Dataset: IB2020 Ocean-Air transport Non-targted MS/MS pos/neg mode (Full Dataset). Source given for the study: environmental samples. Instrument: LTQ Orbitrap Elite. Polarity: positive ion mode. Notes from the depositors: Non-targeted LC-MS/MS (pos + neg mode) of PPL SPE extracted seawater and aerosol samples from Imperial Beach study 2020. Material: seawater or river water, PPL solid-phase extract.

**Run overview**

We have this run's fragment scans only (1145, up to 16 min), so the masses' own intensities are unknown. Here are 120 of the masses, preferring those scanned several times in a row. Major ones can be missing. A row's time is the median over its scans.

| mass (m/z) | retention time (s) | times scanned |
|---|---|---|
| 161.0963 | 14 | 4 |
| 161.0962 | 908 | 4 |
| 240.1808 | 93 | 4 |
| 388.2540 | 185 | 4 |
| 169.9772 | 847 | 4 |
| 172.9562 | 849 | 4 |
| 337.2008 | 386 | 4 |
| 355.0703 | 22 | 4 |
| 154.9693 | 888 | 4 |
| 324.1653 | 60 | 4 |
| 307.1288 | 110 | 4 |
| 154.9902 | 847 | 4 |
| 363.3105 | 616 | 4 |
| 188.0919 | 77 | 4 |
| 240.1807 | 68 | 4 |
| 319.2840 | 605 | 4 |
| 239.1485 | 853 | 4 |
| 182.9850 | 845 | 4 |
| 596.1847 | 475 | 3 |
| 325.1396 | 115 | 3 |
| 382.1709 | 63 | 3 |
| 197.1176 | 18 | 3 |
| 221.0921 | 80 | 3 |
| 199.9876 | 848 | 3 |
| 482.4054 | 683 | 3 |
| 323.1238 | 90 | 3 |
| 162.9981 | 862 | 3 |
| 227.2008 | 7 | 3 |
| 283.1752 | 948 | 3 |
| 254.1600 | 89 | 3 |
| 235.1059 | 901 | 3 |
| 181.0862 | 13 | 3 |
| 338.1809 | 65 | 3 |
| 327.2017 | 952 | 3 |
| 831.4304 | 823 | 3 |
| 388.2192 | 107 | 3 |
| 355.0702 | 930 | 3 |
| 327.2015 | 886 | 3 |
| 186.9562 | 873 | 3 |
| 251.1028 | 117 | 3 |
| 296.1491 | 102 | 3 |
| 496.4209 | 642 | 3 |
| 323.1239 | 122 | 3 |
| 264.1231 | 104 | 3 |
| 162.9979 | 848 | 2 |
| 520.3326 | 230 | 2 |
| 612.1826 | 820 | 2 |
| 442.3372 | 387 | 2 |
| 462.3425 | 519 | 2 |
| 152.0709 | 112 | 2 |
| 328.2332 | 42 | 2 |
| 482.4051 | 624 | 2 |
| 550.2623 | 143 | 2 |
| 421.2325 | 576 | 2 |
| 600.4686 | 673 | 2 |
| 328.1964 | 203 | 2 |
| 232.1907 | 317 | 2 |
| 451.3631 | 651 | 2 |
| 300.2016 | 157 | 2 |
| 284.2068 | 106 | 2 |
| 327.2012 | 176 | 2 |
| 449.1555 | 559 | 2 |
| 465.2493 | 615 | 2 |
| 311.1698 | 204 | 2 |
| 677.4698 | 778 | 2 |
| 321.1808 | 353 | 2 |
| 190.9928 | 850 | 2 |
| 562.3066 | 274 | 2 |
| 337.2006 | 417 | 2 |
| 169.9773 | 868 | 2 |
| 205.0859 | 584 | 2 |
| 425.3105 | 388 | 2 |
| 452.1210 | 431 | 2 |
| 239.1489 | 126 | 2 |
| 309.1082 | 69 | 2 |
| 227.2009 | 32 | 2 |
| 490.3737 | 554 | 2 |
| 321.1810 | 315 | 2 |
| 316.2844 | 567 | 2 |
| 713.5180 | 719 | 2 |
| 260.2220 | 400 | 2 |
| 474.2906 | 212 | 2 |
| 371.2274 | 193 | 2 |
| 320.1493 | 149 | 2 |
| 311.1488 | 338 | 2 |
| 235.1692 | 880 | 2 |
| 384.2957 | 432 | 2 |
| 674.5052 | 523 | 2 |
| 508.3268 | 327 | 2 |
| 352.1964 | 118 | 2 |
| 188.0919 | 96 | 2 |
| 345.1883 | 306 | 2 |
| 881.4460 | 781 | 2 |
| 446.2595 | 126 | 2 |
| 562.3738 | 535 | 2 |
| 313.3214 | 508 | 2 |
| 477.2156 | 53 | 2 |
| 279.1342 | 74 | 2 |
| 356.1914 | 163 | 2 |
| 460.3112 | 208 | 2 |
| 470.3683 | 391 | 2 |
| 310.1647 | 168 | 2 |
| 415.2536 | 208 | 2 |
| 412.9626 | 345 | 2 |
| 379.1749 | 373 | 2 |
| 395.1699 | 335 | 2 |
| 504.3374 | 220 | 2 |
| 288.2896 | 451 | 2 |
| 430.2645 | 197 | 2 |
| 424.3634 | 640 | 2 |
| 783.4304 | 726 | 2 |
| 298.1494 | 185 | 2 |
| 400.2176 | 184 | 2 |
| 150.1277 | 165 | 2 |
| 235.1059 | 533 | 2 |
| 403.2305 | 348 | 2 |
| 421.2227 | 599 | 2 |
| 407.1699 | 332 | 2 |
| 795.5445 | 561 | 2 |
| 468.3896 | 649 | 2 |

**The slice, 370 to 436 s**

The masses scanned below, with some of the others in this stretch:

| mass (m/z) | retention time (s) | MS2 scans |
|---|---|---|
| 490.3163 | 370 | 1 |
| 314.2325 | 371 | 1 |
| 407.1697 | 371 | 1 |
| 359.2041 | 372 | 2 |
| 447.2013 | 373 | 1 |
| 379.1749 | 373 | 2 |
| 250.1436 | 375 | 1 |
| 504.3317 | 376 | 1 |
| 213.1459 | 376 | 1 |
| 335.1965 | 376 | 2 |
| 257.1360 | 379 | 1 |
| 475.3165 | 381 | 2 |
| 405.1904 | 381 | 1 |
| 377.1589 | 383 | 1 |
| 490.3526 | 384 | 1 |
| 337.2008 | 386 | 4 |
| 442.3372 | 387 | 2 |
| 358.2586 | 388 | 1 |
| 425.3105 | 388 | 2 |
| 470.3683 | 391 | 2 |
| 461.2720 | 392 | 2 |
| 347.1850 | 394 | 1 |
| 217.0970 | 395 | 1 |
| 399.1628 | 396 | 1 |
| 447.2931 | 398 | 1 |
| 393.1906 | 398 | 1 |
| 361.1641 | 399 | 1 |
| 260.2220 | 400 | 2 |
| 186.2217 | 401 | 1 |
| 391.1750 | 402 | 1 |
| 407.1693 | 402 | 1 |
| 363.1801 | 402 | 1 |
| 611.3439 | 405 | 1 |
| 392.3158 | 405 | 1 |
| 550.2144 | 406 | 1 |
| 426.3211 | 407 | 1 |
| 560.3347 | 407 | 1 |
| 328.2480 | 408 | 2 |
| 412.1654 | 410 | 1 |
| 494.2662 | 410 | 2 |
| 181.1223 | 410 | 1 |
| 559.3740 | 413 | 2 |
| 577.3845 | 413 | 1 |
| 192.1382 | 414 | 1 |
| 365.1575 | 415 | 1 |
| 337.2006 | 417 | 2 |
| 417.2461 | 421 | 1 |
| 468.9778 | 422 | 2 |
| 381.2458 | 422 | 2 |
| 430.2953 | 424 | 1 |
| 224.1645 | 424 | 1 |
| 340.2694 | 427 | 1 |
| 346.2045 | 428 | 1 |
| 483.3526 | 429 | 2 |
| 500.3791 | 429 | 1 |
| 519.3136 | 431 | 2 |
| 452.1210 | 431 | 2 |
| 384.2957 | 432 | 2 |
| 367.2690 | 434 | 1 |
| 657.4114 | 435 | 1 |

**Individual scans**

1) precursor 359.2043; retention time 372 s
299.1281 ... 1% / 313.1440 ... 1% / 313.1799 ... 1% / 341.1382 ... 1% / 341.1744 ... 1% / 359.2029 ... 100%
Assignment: Ion formula probably C14H27N6O5+. This scan alone may not settle the call.

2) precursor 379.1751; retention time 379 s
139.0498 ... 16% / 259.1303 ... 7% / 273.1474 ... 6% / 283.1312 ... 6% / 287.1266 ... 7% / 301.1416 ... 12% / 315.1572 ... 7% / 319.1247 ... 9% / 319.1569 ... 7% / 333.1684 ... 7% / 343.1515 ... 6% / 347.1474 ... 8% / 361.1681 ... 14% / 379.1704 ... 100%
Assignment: Losses from the precursor: CH4O to 347.1474, CH2O2 to 333.1684, CH2O2 + H2O to 315.1572. By mass alone: 139.0498 C6H7N2O2+.

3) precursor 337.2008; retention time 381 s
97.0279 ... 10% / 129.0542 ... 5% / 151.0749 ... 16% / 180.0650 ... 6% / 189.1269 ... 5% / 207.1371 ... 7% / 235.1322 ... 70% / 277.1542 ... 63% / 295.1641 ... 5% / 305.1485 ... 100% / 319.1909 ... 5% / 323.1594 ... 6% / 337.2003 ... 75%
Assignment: Ion C19H29O5+, likely [M+H]+ of C19H28O5; structure open.

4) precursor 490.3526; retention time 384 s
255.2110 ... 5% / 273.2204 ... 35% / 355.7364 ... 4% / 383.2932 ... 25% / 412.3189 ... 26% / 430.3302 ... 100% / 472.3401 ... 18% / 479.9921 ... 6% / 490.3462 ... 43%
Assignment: Ion C29H48NO5+, likely [M+H]+ of C29H47NO5; structure open. Estimated probability 0.92. Likely class: Steroids and steroid derivatives.
Candidates for C29H47NO5 [M+H]+, with the chance of each:
  CC(=O)OC1CC(CO)CNC12OC1CC3C4CCC5CC(O)CCC5(C)C4CCC3(C)C1C2C (in silico), p=0.17
  something else, p=0.83
Assigned peaks:
  490.3462 C29H48NO5+ (precursor)
  472.3401 C29H46NO4+ (loss of H2O)
  430.3302 C27H44NO3+ (loss of C2H4O2)
  412.3189 C27H42NO2+ (loss of C2H6O3)
  383.2932 C26H39O2+ (loss of C3H9NO3)
  273.2204 C19H29O+

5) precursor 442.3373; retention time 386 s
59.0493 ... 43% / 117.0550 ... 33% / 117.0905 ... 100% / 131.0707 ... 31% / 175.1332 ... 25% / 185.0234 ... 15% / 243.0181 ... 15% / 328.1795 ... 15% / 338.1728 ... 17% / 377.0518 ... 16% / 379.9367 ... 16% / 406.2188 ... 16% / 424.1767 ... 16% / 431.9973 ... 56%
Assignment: [M+NH4]+ of C21H44O8; best candidate, uncertain: PPG (7), CC(O)COC(C)COC(C)COC(C)COC(C)COC(C)COC(C)CO.

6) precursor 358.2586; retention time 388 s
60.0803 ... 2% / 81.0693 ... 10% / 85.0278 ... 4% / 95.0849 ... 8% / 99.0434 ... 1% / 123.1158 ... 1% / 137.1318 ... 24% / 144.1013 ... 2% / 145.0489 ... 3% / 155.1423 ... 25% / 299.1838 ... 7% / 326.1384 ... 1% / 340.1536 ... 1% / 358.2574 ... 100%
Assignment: Composition C19H36NO5+; not identified further. Estimated probability 0.99.
Assigned peaks:
  358.2574 C19H36NO5+ (precursor)
  299.1838 C16H27O5+ (loss of C3H9N)
  155.1423 C10H19O+
  145.0489 C6H9O4+
  144.1013 C7H14NO2+
  137.1318 C10H17+
  123.1158 C9H15+
  99.0434 C5H7O2+
  95.0849 C7H11+
  85.0278 C4H5O2+
  81.0693 C6H9+
  60.0803 C3H10N+

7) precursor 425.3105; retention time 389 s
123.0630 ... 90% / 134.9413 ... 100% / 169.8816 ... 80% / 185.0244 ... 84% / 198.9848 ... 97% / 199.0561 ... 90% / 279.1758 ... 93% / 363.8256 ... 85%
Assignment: Ion formula probably C21H45O8+. This scan alone may not settle the call.

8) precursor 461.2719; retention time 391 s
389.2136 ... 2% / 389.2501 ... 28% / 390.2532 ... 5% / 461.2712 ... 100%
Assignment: Ion C21H42NaO9+, likely [M+Na]+ of C21H42O9; structure open. Estimated probability 0.98.
Candidates for C21H42O9 [M+Na]+, with the chance of each:
  CCCCCCOCCOCCOCCOCCOCCOCCOCCC(=O)O, p=0.47
  CC(O)COC(C)COC(C)COC(C)COC(C)COC(C)COCCC(=O)O, p=0.06
  CC(O)COC(C)COC(C)COC(C)COC(C)COC(C)COC(C)C(=O)O (in silico), p=0.03
  something else, p=0.44
Assigned peaks:
  461.2712 C21H42NaO9+ (precursor)
  389.2501 C18H38NaO7+ (loss of C3H4O2)
  389.2136 C17H34NaO8+ (loss of C4H8O)

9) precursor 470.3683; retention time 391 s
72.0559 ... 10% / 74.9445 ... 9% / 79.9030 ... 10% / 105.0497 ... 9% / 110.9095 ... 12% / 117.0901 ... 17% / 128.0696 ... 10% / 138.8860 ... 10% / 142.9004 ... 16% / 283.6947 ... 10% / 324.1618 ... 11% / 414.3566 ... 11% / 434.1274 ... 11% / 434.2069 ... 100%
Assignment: Composition C23H52NO8+; not identified further. This scan alone may not settle the call.

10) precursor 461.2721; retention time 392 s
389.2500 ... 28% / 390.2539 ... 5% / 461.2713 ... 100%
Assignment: [M+Na]+ of C21H42O9; a weak lead is CCCCCCOCCOCCOCCOCCOCCOCCOCCC(=O)O or something close to it. Estimated probability 0.51.
Candidates for C21H42O9 [M+Na]+, with the chance of each:
  CCCCCCOCCOCCOCCOCCOCCOCCOCCC(=O)O, p=0.38
  CC(O)COC(C)COC(C)COC(C)COC(C)COC(C)COCCC(=O)O, p=0.17
  CC(O)COC(C)COC(C)COC(C)COC(C)COC(C)COC(C)C(=O)O (in silico), p=0.03
  something else, p=0.42
Assigned peaks:
  461.2713 C21H42NaO9+ (precursor)
  389.2500 C18H38NaO7+ (loss of C3H4O2)

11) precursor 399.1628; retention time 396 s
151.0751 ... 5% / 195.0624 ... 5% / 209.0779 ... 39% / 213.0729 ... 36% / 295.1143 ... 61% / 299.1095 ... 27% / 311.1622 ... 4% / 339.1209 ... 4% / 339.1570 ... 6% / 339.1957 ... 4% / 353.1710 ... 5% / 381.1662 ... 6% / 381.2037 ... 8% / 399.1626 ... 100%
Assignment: Ion C17H28NaO9+, likely [M+Na]+ of C17H28O9; structure open. Estimated probability 0.94. Likely class: Carboxylic acids and derivatives.
Candidates for C17H28O9 [M+Na]+, with the chance of each:
  COC(=O)CC(C)OC(=O)CC(C)OC(=O)CC(C)OC(=O)CC(C)O (in silico), p=0.20
  something else, p=0.80
Assigned peaks:
  399.1626 C17H28NaO9+ (precursor)
  299.1095 C12H20NaO7+ (loss of C5H8O2)
  295.1143 C13H20NaO6+ (loss of C4H8O3)
  213.0729 C8H14NaO5+ (loss of C9H14O4)
  209.0779 C9H14NaO4+ (loss of C8H14O5)
  195.0624 C8H12NaO4+
  151.0751 C9H11O2+

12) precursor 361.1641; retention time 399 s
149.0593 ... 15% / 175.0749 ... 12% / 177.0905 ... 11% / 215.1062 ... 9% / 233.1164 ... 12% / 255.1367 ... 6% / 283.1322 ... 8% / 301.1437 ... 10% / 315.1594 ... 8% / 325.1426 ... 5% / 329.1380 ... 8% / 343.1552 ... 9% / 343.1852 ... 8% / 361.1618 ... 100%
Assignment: Composition C20H25O6+; not identified further. Estimated probability 1.00.
Assigned peaks:
  361.1618 C20H25O6+ (precursor)
  329.1380 C19H21O5+ (loss of CH4O)
  325.1426 C20H21O4+ (loss of 2 H2O)
  283.1322 C18H19O3+ (loss of C2H6O3)
  255.1367 C17H19O2+ (loss of C3H6O4)
  233.1164 C14H17O3+ (loss of C6H8O3)
  215.1062 C14H15O2+ (loss of C6H10O4)
  177.0905 C11H13O2+ (loss of C9H12O4)
  175.0749 C11H11O2+ (loss of C9H14O4)
  149.0593 C9H9O2+

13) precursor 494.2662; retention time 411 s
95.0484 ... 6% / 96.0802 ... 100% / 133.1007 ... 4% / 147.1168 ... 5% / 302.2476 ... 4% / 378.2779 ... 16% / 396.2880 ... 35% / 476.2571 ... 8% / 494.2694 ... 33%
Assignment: Losses from the precursor: H3PO4 to 396.2880. Formula candidates: C26H41NO6P+ 0.86. Top candidate: [M+H]+ of C26H40NO6P. Assuming C26H41NO6P+: fragments: 396.2880 C26H38NO2+, 302.2476 C20H32NO+, 147.1168 C11H15+, 133.1007 C10H13+, 96.0802 C6H10N+, 95.0484 C6H7O+.

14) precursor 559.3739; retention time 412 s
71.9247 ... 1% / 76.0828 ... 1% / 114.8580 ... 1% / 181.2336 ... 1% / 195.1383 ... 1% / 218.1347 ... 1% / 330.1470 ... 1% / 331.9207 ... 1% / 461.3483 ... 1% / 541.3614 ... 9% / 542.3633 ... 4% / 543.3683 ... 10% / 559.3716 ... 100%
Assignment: Ion formula probably C32H51N2O6+. This scan alone may not settle the call.

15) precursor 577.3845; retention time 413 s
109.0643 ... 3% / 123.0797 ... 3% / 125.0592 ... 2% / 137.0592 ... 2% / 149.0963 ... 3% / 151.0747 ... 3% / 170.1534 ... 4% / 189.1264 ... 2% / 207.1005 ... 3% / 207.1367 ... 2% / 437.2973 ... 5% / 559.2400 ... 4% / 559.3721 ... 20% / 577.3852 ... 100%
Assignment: Ion formula probably C32H53N2O7+. This ion alone may not settle the call. Estimated probability 0.70.
Assigned peaks:
  577.3852 C32H53N2O7+ (precursor)
  559.3721 C32H51N2O6+ (loss of H2O)
  207.1367 C13H19O2+
  207.1005 C12H15O3+
  189.1264 C13H17O+
  170.1534 C10H20NO+
  151.0747 C9H11O2+
  149.0963 C10H13O+
  137.0592 C8H9O2+
  125.0592 C7H9O2+
  123.0797 C8H11O+
  109.0643 C7H9O+

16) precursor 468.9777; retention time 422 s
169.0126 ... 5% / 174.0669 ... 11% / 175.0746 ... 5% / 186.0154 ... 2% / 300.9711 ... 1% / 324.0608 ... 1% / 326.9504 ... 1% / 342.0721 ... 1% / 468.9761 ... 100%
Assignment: Formula candidates: C15H11NaO14P+ 0.37.

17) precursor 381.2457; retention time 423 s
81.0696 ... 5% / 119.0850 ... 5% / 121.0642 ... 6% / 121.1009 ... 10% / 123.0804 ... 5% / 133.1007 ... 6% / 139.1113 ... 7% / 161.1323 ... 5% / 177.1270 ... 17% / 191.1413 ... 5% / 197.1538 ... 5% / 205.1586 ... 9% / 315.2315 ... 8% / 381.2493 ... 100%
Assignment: By mass alone: 161.1323 C12H17+, 139.1113 C9H15O+, 133.1007 C10H13+, 123.0804 C8H11O+, 121.1009 C9H13+, 121.0642 C8H9O+, 119.0850 C9H11+, 81.0696 C6H9+.

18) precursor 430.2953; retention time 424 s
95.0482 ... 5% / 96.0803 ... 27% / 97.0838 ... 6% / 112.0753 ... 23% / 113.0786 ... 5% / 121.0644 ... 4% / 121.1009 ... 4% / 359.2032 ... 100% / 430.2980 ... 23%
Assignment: Composition C26H40NO4+; not identified further. This scan alone may not settle the call. Some main peaks are unassigned, so the spectrum may be mixed.

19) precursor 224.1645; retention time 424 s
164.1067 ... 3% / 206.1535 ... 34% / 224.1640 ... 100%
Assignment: Ion C13H22NO2+, likely [M+H]+ of C13H21NO2; structure open. Estimated probability 0.87.
Assigned peaks:
  224.1640 C13H22NO2+ (precursor)
  206.1535 C13H20NO+ (loss of H2O)
  164.1067 C10H14NO+ (loss of C3H8O)

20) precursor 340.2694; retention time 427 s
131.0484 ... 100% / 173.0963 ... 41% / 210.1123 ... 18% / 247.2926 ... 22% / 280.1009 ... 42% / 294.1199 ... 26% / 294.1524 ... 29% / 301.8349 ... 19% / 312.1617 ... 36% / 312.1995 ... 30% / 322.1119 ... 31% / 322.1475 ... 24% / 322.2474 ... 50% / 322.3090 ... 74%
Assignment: Composition C16H38NO6+; not identified further. This scan alone may not settle the call.

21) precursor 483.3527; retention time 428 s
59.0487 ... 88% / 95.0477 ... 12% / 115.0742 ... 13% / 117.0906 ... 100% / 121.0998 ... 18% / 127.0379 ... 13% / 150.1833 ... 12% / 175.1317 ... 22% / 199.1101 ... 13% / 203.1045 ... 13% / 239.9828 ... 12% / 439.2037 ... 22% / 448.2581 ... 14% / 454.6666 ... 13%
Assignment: Likely PPG (8), CC(O)COC(C)COC(C)COC(C)COC(C)COC(C)COC(C)COC(C)CO or a close isomer (C24H50O9, [M+H]+). Estimated probability 0.88.
Candidates for C24H50O9 [M+H]+, with the chance of each:
  PPG (8), CC(O)COC(C)COC(C)COC(C)COC(C)COC(C)COC(C)COC(C)CO, p=0.46
  something else, p=0.54
Assigned peaks:
  199.1101 C14H15O+
  175.1317 C9H19O3+
  127.0379 C6H7O3+
  121.0998 C9H13+
  117.0906 C6H13O2+
  115.0742 C6H11O2+
  59.0487 C3H7O+

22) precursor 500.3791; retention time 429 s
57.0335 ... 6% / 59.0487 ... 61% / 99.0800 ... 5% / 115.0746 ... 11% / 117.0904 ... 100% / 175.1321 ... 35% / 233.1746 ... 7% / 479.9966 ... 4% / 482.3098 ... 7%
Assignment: Comes out with scan 21, and together they fit one molecule, C24H50O9, as [M+H]+ there and [M+NH4]+ here. Likely PPG (8), CC(O)COC(C)COC(C)COC(C)COC(C)COC(C)COC(C)COC(C)CO (C24H50O9, [M+NH4]+). Estimated probability 0.70. Likely class: Organooxygen compounds.
Candidates for C24H50O9 [M+NH4]+, with the chance of each:
  PPG (8), CC(O)COC(C)COC(C)COC(C)COC(C)COC(C)COC(C)COC(C)CO, p=0.70
  CC(O)COC(C)COC(C)COC(C)COCC(C)OCC(C)OCC(C)OCC(C)O, p=0.06
  something else, p=0.24
Assigned peaks:
  233.1746 C12H25O4+
  175.1321 C9H19O3+
  117.0904 C6H13O2+
  115.0746 C6H11O2+
  99.0800 C6H11O+
  59.0487 C3H7O+
  57.0335 C3H5O+

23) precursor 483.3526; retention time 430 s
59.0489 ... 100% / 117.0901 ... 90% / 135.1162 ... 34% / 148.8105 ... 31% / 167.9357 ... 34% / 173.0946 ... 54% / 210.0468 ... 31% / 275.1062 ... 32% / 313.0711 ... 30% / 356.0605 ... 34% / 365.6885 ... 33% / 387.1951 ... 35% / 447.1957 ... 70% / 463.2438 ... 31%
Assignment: [M+H]+ of C24H50O9; best candidate, uncertain: PPG (8), CC(O)COC(C)COC(C)COC(C)COC(C)COC(C)COC(C)COC(C)CO.

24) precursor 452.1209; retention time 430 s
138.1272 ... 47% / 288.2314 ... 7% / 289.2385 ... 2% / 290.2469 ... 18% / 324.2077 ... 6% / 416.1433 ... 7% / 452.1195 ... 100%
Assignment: Losses from the precursor: HCl to 416.1433. By mass alone: 138.1272 C9H16N+.

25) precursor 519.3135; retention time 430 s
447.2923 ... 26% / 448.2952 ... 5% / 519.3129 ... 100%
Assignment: Ion formula probably C24H48NaO10+. Estimated probability 0.54.

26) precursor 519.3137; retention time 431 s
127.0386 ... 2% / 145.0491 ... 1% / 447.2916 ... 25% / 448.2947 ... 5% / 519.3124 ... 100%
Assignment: Ion C24H48NaO10+, likely [M+Na]+ of C24H48O10; structure open. Estimated probability 0.76.
Candidates for C24H48O10 [M+Na]+, with the chance of each:
  CCCCCCCOCCOCCOCCOCCOCCOCCOCCOCCC(=O)O, p=0.49
  something else, p=0.51
Assigned peaks:
  519.3124 C24H48NaO10+ (precursor)
  447.2916 C21H44NaO8+ (loss of C3H4O2)
  145.0491 C6H9O4+
  127.0386 C6H7O3+

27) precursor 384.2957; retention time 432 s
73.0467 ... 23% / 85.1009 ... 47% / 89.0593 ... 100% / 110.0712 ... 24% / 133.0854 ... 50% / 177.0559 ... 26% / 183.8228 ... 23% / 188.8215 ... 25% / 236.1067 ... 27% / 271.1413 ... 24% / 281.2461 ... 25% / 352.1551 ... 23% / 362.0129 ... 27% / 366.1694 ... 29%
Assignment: By mass alone: 133.0854 C6H13O3+, 110.0712 C5H8N3+, 89.0593 C4H9O2+, 85.1009 C6H13+.

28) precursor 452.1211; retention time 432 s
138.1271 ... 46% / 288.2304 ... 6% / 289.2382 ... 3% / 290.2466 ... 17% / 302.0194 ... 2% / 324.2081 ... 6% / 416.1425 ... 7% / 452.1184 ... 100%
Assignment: Losses from the precursor: HCl to 416.1425. By mass alone: 138.1271 C9H16N+.

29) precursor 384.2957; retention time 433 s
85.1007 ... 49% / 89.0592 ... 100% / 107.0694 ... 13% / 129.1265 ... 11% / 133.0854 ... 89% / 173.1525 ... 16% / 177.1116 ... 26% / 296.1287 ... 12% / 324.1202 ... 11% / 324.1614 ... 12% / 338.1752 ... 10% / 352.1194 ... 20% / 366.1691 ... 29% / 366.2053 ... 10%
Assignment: By mass alone: 173.1525 C10H21O2+, 133.0854 C6H13O3+, 129.1265 C8H17O+, 89.0592 C4H9O2+, 85.1007 C6H13+.

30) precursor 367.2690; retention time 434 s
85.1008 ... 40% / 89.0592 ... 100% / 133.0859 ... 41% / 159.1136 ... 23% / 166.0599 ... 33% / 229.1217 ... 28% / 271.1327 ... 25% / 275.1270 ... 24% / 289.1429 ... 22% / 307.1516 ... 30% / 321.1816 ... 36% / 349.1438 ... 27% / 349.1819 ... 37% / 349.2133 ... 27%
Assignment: Ion formula probably C18H39O7+.

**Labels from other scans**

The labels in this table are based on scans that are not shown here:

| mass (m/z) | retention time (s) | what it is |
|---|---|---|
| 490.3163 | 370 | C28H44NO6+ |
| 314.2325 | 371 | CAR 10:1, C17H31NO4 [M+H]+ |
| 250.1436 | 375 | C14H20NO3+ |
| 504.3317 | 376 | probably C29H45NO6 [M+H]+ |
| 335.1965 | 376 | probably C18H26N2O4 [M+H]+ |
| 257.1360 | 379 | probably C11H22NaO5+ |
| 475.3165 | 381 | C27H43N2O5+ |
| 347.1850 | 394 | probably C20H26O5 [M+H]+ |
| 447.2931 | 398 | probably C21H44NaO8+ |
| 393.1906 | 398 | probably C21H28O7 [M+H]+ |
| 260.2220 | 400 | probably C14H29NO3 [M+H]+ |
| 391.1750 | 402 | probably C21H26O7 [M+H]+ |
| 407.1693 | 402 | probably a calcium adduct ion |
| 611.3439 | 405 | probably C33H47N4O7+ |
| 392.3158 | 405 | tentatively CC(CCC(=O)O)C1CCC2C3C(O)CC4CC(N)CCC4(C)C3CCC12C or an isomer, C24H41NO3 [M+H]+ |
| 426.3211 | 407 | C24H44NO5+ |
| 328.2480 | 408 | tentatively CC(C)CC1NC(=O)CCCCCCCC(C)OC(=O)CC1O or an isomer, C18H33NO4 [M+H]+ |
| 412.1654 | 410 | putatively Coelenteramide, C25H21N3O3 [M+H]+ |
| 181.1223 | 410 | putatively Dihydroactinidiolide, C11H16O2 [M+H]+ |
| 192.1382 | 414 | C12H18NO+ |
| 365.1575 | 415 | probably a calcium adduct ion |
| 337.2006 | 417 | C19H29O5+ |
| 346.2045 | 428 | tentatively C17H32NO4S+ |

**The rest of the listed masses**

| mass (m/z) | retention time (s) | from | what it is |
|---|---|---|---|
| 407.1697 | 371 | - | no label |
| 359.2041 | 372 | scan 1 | tentatively C14H27N6O5+ |
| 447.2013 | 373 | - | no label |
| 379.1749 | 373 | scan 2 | no label |
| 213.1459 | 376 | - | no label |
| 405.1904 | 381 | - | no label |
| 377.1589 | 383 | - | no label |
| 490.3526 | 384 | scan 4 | probably C29H47NO5 [M+H]+ |
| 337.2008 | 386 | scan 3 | probably C19H28O5 [M+H]+ |
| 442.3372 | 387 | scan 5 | tentatively PPG (7), C21H44O8 [M+NH4]+, usually a lab contaminant |
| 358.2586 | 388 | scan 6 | C19H36NO5+ |
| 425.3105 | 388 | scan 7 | tentatively C21H45O8+ |
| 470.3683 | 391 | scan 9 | probably C23H52NO8+ |
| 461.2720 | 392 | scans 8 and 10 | tentatively CCCCCCOCCOCCOCCOCCOCCOCCOCCC(=O)O or an isomer, C21H42O9 [M+Na]+, usually a lab contaminant |
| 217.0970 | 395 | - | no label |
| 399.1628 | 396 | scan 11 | probably C17H28O9 [M+Na]+ |
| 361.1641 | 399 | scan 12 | C20H25O6+ |
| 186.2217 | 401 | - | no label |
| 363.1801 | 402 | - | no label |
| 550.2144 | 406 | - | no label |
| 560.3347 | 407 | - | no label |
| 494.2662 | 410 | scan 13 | no label |
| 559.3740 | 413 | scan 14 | tentatively C32H51N2O6+ |
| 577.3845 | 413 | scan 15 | tentatively C32H53N2O7+ |
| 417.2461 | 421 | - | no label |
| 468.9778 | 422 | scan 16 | no label |
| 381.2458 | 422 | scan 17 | no label |
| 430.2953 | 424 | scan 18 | probably C26H40NO4+ (the spectrum may be mixed) |
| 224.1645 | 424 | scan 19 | probably C13H21NO2 [M+H]+ |
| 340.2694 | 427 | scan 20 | probably C16H38NO6+ |
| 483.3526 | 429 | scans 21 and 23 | likely PPG (8) or an isomer, C24H50O9 [M+H]+, usually a lab contaminant |
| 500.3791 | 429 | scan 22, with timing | probably [M+NH4]+ of the molecule that gives 483.3526 (likely PPG (8) or an isomer), usually a lab contaminant |
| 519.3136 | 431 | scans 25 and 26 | probably C24H48O10 [M+Na]+ |
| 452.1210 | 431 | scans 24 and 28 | no label |
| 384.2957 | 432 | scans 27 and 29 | no label |
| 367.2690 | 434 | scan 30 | tentatively C18H39O7+ |
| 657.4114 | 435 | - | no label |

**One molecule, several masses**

- At 429 s, 2 masses probably come from one molecule, likely PPG (8) or an isomer (C24H50O9), usually a lab contaminant: 483.3526 [M+H]+ and 500.3791 [M+NH4]+.